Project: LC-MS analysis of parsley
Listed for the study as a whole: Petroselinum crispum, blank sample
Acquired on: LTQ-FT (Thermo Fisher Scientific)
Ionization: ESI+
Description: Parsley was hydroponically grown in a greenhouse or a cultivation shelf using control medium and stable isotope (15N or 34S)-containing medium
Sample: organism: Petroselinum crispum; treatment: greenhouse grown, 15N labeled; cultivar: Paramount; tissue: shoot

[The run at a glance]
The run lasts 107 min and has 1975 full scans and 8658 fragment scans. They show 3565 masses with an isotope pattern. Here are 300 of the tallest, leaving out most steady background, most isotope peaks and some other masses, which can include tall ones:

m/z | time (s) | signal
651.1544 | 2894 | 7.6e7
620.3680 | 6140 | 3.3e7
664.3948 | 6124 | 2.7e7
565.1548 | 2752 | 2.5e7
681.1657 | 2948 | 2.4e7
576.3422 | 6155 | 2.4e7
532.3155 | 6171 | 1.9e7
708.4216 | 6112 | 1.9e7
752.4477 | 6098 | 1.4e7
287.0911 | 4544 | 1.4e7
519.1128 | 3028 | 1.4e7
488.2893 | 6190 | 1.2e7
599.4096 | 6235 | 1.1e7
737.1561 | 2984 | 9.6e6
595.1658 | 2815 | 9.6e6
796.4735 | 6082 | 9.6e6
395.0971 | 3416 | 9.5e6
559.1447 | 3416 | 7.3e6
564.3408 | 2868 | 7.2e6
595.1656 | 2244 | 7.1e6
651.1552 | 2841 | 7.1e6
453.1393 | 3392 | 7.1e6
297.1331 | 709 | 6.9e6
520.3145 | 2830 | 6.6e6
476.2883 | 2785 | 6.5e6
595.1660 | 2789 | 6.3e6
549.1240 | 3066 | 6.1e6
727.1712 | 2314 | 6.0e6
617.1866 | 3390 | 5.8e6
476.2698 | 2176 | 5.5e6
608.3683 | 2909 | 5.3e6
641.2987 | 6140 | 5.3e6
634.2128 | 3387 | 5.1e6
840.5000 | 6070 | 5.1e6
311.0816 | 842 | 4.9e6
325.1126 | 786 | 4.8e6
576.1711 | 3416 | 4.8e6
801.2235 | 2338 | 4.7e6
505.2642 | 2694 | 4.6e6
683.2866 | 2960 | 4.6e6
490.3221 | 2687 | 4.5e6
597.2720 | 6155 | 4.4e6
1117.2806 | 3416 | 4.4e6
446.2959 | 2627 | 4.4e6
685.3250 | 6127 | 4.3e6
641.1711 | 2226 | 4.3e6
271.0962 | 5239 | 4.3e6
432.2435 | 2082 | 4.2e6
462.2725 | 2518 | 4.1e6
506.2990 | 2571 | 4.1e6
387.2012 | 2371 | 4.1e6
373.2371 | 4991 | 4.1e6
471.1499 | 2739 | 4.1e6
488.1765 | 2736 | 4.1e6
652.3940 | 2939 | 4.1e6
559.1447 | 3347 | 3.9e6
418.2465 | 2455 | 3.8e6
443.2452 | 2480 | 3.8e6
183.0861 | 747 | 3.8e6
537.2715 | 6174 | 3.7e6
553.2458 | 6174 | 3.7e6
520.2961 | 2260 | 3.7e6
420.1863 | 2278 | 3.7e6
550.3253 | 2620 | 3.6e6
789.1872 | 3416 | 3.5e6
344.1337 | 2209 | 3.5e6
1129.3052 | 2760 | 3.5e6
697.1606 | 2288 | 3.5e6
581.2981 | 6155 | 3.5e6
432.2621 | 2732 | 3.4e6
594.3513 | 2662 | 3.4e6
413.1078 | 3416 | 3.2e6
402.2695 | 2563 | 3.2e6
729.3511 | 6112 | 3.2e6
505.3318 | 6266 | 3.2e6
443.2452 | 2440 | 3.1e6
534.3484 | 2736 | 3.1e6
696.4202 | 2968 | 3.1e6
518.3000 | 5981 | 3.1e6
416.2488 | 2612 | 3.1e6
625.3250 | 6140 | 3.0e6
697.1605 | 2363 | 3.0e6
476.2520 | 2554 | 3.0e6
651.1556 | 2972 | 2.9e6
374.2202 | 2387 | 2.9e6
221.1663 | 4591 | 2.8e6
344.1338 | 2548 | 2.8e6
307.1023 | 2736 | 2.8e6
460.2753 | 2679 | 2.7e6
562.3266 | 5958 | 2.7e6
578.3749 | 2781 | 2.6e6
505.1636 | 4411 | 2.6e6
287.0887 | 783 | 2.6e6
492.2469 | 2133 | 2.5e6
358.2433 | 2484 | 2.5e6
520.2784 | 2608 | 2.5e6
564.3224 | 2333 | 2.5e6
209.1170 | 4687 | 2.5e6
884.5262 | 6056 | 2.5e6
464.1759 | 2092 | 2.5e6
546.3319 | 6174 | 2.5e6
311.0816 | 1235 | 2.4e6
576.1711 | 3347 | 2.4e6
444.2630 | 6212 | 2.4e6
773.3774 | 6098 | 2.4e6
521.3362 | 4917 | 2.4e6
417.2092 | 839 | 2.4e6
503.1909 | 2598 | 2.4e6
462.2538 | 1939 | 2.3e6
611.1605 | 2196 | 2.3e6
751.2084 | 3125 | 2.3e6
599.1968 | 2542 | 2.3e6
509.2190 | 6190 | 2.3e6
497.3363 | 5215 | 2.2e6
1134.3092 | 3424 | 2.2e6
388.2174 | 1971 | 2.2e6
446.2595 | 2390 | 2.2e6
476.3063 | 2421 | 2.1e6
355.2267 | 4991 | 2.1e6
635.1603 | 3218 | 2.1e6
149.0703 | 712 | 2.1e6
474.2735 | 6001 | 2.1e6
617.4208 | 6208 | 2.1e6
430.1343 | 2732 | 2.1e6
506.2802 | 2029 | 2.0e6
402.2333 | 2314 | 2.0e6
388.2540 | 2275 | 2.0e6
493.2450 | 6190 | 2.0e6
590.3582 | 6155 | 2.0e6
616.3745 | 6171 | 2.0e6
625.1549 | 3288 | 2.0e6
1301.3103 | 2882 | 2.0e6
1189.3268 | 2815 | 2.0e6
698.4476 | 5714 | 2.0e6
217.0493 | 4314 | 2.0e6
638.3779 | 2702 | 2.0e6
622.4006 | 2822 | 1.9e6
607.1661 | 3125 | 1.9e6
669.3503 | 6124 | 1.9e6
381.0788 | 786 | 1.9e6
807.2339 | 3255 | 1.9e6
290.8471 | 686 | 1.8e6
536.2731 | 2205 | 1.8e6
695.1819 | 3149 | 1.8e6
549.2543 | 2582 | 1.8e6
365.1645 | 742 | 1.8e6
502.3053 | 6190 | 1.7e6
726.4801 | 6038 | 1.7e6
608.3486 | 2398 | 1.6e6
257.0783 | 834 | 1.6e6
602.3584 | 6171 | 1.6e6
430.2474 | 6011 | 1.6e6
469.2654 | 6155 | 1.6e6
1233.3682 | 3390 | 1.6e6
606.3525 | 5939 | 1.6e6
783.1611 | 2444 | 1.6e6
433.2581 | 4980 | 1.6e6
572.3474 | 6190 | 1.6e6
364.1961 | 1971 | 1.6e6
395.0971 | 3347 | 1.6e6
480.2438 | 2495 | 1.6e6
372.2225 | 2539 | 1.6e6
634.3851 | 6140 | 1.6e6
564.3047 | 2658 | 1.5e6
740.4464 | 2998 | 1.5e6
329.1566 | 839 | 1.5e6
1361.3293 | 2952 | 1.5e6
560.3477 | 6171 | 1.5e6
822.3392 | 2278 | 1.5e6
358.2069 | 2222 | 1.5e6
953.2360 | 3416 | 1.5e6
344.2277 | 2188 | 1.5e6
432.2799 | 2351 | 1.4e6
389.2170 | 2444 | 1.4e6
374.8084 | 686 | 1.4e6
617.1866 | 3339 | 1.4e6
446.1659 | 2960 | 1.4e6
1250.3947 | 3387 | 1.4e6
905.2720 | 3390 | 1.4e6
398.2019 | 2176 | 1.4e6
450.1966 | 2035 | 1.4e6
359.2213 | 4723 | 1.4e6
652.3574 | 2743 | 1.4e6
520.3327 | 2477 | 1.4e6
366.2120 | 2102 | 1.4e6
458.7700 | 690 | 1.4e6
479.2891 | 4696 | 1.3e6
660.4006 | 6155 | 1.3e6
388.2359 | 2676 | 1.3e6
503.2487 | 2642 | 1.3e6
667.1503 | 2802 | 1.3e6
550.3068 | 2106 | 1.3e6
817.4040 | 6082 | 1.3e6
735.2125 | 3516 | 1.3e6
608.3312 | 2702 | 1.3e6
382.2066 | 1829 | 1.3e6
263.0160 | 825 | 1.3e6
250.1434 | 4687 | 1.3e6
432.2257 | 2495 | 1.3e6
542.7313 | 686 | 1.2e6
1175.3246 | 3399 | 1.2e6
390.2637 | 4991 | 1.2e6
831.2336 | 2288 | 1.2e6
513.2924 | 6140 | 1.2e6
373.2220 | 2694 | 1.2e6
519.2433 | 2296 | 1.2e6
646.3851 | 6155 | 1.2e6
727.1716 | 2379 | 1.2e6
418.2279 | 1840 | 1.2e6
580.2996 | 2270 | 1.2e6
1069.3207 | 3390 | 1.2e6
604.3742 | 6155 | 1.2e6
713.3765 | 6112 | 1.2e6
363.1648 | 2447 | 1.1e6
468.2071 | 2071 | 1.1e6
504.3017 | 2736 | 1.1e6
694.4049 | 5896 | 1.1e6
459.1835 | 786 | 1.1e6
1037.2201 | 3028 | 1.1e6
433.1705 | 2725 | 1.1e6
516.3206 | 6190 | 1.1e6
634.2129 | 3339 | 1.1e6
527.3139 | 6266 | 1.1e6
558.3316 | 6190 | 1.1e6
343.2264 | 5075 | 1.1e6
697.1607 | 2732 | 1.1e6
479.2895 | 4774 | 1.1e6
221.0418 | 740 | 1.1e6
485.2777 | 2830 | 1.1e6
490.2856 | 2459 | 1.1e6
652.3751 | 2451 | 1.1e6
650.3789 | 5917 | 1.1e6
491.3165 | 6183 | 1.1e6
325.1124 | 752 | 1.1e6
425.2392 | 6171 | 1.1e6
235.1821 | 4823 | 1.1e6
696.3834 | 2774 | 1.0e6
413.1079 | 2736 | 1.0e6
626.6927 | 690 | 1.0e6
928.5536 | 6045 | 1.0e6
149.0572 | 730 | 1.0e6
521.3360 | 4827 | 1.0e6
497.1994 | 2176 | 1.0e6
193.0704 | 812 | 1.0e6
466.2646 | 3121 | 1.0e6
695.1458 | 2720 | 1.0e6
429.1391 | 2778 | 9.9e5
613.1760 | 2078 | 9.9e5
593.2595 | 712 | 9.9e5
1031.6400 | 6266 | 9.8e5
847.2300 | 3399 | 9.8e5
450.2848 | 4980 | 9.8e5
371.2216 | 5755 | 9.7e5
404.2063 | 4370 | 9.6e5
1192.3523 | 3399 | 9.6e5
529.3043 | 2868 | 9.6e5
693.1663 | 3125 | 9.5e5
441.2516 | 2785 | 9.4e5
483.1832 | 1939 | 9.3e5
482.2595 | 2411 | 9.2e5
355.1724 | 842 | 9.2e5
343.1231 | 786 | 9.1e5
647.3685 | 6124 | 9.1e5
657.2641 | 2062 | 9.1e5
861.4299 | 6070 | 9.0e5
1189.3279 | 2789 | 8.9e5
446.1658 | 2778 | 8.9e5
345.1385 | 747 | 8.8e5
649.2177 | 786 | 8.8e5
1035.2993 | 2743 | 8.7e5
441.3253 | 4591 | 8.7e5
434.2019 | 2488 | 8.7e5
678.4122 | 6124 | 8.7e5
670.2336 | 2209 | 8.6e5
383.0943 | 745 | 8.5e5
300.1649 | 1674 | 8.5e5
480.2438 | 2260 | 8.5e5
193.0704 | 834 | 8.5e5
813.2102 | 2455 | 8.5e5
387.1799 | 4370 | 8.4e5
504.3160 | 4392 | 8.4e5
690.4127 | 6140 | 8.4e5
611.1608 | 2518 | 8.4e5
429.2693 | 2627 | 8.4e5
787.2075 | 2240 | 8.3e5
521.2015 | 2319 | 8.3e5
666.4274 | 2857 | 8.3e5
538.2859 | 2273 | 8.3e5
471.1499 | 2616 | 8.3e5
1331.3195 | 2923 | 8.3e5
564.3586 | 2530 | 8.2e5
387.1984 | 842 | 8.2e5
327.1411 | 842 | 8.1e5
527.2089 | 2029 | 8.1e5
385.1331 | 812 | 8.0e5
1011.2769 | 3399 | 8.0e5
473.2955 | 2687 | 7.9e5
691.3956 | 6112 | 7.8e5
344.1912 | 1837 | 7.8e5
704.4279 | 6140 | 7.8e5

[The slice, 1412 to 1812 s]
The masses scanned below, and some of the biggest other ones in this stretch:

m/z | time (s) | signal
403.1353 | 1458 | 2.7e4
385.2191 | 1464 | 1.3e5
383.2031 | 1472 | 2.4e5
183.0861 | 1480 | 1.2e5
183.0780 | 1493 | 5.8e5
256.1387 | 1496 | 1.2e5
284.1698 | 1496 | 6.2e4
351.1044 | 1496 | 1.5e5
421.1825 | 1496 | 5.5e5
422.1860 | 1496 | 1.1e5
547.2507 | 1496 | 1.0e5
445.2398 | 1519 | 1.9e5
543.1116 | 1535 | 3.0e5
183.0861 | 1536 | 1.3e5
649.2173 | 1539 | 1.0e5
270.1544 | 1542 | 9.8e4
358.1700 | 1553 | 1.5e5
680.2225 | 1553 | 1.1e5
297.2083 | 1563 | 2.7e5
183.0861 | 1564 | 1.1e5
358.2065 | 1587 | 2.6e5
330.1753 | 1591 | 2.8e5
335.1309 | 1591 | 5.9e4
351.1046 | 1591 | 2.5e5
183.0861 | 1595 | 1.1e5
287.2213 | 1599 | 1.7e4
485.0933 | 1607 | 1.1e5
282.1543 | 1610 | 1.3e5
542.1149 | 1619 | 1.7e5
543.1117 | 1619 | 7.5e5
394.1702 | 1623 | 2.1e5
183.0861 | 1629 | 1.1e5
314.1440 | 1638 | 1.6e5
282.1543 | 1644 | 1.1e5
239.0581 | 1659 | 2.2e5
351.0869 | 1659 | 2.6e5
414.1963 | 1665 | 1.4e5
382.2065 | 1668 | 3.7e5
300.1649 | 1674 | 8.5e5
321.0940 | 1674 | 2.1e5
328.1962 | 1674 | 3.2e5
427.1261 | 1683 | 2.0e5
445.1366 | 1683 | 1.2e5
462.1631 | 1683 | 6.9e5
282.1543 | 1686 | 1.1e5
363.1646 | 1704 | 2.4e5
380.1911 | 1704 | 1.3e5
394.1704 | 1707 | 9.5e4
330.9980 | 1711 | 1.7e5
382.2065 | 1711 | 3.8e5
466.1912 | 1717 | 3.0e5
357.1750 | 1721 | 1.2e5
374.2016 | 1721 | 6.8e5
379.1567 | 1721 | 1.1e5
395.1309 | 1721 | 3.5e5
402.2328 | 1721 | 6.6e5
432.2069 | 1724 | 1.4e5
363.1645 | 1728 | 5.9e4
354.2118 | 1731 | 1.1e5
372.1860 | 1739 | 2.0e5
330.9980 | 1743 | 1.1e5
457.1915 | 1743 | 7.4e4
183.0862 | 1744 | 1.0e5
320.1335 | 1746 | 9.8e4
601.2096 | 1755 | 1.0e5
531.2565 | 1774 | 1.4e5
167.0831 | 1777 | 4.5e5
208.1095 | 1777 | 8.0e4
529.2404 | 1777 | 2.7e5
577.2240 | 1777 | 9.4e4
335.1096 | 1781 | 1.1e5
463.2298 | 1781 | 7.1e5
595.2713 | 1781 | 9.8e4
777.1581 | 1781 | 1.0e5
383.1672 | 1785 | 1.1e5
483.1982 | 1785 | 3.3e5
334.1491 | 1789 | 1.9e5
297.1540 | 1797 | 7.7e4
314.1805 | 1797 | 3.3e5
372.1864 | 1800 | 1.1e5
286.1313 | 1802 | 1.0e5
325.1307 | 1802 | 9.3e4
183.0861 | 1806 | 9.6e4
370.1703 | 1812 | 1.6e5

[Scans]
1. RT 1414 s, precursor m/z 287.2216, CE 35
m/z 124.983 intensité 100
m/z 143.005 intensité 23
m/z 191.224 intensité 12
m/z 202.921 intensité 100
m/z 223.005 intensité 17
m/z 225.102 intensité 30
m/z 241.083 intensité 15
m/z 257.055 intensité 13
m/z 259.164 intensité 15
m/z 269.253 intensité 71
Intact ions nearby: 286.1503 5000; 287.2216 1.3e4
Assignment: Ion formula probably C16H31O4+. Much of the strong signal is not assigned to this ion.

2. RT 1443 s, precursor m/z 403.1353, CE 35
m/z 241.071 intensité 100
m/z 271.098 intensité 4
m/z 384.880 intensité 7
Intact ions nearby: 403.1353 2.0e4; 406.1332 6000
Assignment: No annotation.

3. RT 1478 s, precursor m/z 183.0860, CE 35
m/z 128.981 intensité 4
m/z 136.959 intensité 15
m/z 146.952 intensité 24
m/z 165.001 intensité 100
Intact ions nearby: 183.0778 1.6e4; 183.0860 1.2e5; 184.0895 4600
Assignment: Ion formula probably C6H15O6+. Much of the strong signal is not assigned to this ion.

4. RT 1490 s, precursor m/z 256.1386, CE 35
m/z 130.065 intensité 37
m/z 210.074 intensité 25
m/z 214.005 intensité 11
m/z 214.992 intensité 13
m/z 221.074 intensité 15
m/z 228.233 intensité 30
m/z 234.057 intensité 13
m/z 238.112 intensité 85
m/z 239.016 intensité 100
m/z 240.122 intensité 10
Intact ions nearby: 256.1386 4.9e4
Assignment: No annotation.

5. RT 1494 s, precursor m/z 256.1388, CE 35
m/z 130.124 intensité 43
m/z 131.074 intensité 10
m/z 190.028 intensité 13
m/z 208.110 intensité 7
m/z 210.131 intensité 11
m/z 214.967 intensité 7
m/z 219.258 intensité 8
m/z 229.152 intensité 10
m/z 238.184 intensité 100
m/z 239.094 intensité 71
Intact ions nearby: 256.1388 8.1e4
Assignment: Unknown.

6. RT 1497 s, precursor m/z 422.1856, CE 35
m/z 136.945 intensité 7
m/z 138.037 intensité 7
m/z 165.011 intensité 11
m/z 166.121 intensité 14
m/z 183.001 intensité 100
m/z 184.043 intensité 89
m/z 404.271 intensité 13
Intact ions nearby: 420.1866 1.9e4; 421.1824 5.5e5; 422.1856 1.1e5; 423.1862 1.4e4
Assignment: No confident match or formula.

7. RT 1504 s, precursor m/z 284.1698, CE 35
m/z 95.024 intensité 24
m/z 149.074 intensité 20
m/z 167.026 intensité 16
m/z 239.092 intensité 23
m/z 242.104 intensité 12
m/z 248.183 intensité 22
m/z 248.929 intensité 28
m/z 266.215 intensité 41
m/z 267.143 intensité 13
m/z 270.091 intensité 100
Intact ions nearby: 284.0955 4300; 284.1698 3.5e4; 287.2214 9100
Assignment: Neutral losses: NH3 to 267.143.

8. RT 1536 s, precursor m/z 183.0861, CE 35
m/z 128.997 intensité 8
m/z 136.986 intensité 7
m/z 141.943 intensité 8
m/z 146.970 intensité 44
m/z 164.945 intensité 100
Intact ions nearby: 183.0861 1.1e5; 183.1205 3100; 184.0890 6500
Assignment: Ion formula probably C6H15O6+. Much of the strong signal is not assigned to this ion.

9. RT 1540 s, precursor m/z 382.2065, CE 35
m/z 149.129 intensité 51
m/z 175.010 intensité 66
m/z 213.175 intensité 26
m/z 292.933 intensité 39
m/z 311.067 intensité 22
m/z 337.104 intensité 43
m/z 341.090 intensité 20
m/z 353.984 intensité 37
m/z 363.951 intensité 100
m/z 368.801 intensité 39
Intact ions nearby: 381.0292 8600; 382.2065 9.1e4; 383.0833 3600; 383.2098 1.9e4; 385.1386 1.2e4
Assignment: Unknown.

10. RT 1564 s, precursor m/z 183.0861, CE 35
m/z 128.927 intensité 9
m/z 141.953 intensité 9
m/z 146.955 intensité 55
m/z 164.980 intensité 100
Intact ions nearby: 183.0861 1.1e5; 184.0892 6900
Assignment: Ion formula probably C6H15O6+. Much of the strong signal is not assigned to this ion.

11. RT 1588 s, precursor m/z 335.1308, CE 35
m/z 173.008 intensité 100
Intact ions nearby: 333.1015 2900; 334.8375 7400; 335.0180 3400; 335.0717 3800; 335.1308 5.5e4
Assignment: Formula candidates: C12H24NaO9+ 0.42.

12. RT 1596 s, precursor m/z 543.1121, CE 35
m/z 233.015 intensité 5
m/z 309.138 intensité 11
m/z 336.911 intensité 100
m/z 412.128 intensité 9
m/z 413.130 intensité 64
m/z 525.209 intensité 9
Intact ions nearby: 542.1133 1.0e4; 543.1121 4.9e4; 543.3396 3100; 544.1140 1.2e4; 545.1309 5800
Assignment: Formula candidates: C16H30N2NaO13P2+ 0.08.

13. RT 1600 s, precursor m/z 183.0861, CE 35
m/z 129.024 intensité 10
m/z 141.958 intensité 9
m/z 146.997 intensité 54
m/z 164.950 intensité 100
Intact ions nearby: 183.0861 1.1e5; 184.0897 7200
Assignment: Ion formula probably C6H15O6+. Much of the strong signal is not assigned to this ion.

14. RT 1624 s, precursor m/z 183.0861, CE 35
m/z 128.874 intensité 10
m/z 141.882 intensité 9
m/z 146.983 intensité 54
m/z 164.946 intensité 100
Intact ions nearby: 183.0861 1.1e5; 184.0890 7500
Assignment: Ion formula probably C6H15O6+. Much of the strong signal is not assigned to this ion.

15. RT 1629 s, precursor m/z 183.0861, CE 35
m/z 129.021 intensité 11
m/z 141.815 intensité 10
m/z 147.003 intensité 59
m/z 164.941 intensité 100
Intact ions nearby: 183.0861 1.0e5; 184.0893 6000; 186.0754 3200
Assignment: Ion formula probably C6H15O6+. This scan alone may not settle the call. Much of the strong signal is not assigned to this ion.

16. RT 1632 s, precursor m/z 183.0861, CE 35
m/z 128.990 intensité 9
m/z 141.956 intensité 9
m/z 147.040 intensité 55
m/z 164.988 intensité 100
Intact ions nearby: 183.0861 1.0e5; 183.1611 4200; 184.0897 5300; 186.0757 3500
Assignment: Ion formula probably C6H15O6+. This scan alone may not settle the call. Much of the strong signal is not assigned to this ion.

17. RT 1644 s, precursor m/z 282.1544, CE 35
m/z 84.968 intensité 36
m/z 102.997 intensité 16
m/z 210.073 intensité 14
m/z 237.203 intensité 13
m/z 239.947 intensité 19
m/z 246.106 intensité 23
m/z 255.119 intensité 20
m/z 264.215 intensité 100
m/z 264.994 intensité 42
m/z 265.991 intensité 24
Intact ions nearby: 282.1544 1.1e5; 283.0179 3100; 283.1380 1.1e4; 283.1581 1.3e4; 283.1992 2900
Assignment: No annotation.

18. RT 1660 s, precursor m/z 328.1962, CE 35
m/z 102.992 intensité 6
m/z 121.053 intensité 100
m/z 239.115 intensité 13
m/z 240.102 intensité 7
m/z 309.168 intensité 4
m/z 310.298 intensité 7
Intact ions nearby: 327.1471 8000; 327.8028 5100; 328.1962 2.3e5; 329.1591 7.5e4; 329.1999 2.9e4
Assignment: Formula candidates: C13H30NO8+ 0.46.

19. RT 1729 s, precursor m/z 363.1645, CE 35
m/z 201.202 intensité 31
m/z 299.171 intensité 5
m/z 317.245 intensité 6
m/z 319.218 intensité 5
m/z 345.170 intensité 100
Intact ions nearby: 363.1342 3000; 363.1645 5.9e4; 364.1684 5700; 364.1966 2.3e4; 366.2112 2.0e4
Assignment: Ion formula probably C16H27O9+. This spectrum alone may not be enough to confirm it. Much of the strong signal is not assigned to this ion.

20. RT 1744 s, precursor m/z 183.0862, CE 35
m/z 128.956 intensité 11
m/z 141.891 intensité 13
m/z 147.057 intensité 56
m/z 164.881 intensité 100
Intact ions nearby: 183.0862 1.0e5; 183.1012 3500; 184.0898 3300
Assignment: Ion formula probably C6H15O6+. Much of the strong signal is not assigned to this ion.

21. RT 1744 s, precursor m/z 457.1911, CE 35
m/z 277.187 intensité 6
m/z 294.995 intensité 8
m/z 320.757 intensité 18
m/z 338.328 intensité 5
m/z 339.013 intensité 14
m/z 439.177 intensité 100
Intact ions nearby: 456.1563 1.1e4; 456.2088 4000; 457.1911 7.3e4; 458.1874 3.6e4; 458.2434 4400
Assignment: No confident match or formula.

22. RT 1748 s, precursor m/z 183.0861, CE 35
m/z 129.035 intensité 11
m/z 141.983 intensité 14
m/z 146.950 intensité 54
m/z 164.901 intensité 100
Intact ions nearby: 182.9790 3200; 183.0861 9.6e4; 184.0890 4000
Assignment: Ion formula probably C6H15O6+. Much of the strong signal is not assigned to this ion.

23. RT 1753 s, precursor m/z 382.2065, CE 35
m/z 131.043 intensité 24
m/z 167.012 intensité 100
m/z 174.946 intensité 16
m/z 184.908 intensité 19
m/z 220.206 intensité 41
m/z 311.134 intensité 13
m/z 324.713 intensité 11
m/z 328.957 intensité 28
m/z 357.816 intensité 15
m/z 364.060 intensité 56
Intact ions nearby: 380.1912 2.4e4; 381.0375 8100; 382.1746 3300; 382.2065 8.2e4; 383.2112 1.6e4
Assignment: No annotation.

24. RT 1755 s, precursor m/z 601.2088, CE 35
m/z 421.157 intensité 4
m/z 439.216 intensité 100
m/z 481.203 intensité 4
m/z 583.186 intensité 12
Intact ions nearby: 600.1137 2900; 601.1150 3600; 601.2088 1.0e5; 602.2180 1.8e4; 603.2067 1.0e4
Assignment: Formula candidates: C22H37N2O17+ 0.12.

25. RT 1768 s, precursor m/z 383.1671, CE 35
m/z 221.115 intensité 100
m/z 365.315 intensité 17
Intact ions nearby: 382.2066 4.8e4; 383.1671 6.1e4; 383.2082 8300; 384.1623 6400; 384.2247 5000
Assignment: Neutral losses: C6H10O5 to 221.115.

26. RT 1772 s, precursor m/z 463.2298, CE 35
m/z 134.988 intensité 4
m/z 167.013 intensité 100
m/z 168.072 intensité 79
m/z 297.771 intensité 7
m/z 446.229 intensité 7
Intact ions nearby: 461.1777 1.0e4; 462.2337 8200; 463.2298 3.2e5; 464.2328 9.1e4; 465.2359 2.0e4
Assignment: No confident match or formula.

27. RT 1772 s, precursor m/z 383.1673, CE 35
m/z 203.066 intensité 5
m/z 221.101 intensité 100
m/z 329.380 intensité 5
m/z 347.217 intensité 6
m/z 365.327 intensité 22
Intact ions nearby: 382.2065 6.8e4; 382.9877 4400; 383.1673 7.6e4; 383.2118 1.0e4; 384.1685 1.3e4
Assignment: Unassigned.

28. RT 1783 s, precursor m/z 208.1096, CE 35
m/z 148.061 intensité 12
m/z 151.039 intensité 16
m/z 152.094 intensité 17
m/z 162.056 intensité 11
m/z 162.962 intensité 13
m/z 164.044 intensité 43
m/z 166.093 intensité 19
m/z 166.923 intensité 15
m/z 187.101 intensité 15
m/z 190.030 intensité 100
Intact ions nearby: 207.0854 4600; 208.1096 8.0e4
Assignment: Unassigned.

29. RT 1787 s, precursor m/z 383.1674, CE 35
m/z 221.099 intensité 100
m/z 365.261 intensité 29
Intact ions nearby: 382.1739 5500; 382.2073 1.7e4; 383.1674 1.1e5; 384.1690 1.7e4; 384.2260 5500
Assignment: No confident match or formula.

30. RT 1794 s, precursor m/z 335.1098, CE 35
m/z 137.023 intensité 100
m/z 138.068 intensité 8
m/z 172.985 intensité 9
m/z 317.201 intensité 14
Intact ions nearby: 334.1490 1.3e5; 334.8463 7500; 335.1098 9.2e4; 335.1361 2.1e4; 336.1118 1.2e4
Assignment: Formula candidates: C15H20NaO7+ 0.11.

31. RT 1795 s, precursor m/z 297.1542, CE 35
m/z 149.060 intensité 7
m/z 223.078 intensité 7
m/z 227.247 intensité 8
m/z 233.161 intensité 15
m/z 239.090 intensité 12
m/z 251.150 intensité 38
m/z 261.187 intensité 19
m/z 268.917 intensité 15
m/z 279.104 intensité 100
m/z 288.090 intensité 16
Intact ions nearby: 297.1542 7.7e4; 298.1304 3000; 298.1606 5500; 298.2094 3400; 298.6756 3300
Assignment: Neutral losses: CH2O2 to 251.150.

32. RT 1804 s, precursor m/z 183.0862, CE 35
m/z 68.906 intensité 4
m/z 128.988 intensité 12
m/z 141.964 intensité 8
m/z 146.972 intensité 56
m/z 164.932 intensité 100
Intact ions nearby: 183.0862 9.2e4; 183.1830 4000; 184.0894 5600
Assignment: Ion formula probably C6H15O6+. Much of the strong signal is not assigned to this ion.

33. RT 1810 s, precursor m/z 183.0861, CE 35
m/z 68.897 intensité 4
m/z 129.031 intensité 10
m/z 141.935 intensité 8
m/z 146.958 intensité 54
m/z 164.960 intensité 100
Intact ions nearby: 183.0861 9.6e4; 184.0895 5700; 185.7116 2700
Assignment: Ion formula probably C6H15O6+. Much of the strong signal is not assigned to this ion.

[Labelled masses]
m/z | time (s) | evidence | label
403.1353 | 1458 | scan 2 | unknown
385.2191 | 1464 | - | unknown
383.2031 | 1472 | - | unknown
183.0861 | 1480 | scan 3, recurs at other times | tentatively C6H15O6+ (the spectrum may be mixed) (perhaps background, or a peak's tail)
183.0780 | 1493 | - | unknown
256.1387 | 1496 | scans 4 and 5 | unknown
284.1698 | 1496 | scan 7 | unknown
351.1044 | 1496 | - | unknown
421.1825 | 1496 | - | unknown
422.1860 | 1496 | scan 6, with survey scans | probably an isotope peak of 421.1825
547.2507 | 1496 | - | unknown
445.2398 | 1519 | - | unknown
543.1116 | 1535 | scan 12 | unknown
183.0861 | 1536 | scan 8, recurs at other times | tentatively C6H15O6+ (the spectrum may be mixed) (perhaps background, or a peak's tail)
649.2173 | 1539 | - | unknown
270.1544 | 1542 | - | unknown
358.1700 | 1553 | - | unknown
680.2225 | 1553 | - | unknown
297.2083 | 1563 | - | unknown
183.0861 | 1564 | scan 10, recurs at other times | tentatively C6H15O6+ (the spectrum may be mixed) (perhaps background, or a peak's tail)
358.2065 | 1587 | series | likely a PEG-type polymer or detergent, in a series with steps of C2H4O
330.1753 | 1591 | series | likely a PEG-type polymer or detergent, in a series with steps of C2H4O
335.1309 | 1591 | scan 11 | unknown
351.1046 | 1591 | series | likely a PEG-type polymer or detergent, in a series with steps of C2H4O
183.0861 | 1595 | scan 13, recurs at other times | tentatively C6H15O6+ (the spectrum may be mixed) (perhaps background, or a peak's tail)
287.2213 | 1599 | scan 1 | tentatively C16H31O4+ (the spectrum may be mixed)
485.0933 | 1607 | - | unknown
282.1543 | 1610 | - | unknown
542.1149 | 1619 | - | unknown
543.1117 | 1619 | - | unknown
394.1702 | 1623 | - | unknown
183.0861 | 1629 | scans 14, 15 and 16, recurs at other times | tentatively C6H15O6+ (the spectrum may be mixed) (perhaps background, or a peak's tail)
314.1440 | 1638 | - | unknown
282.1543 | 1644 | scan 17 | unknown
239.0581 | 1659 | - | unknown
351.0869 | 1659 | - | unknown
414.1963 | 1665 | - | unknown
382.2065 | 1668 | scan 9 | unknown
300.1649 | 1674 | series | likely a PEG-type polymer or detergent, in a series with steps of C2H4O
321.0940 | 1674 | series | likely a PEG-type polymer or detergent, in a series with steps of C2H4O
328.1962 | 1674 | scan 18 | unknown
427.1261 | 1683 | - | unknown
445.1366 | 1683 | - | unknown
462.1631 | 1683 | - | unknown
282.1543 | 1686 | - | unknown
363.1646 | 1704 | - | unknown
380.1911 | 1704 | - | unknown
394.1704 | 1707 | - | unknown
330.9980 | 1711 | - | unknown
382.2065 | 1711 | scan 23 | unknown
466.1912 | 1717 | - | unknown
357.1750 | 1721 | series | likely a PEG-type polymer or detergent, in a series with steps of C2H4O
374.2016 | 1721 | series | likely a PEG-type polymer or detergent, in a series with steps of C2H4O
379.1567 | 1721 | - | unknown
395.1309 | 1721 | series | likely a PEG-type polymer or detergent, in a series with steps of C2H4O
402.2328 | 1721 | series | likely a PEG-type polymer or detergent, in a series with steps of C2H4O
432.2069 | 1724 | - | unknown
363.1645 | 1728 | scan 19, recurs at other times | tentatively C16H27O9+ (the spectrum may be mixed) (perhaps background, or a peak's tail)
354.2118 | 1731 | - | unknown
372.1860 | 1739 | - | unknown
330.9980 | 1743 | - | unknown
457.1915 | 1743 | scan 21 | unknown
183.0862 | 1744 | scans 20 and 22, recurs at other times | tentatively C6H15O6+ (the spectrum may be mixed) (perhaps background, or a peak's tail)
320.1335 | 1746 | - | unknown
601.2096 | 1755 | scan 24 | unknown
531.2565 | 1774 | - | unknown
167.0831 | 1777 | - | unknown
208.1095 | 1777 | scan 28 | unknown
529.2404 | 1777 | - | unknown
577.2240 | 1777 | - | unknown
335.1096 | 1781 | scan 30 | unknown
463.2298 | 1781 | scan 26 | unknown
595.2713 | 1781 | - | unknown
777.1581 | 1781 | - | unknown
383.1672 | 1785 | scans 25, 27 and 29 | unknown
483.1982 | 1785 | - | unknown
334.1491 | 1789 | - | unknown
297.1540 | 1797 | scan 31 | unknown
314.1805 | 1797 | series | likely a PEG-type polymer or detergent, in a series with steps of C2H4O
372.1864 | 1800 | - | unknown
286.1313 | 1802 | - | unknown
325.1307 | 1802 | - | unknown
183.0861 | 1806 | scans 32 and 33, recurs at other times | tentatively C6H15O6+ (the spectrum may be mixed) (perhaps background, or a peak's tail)
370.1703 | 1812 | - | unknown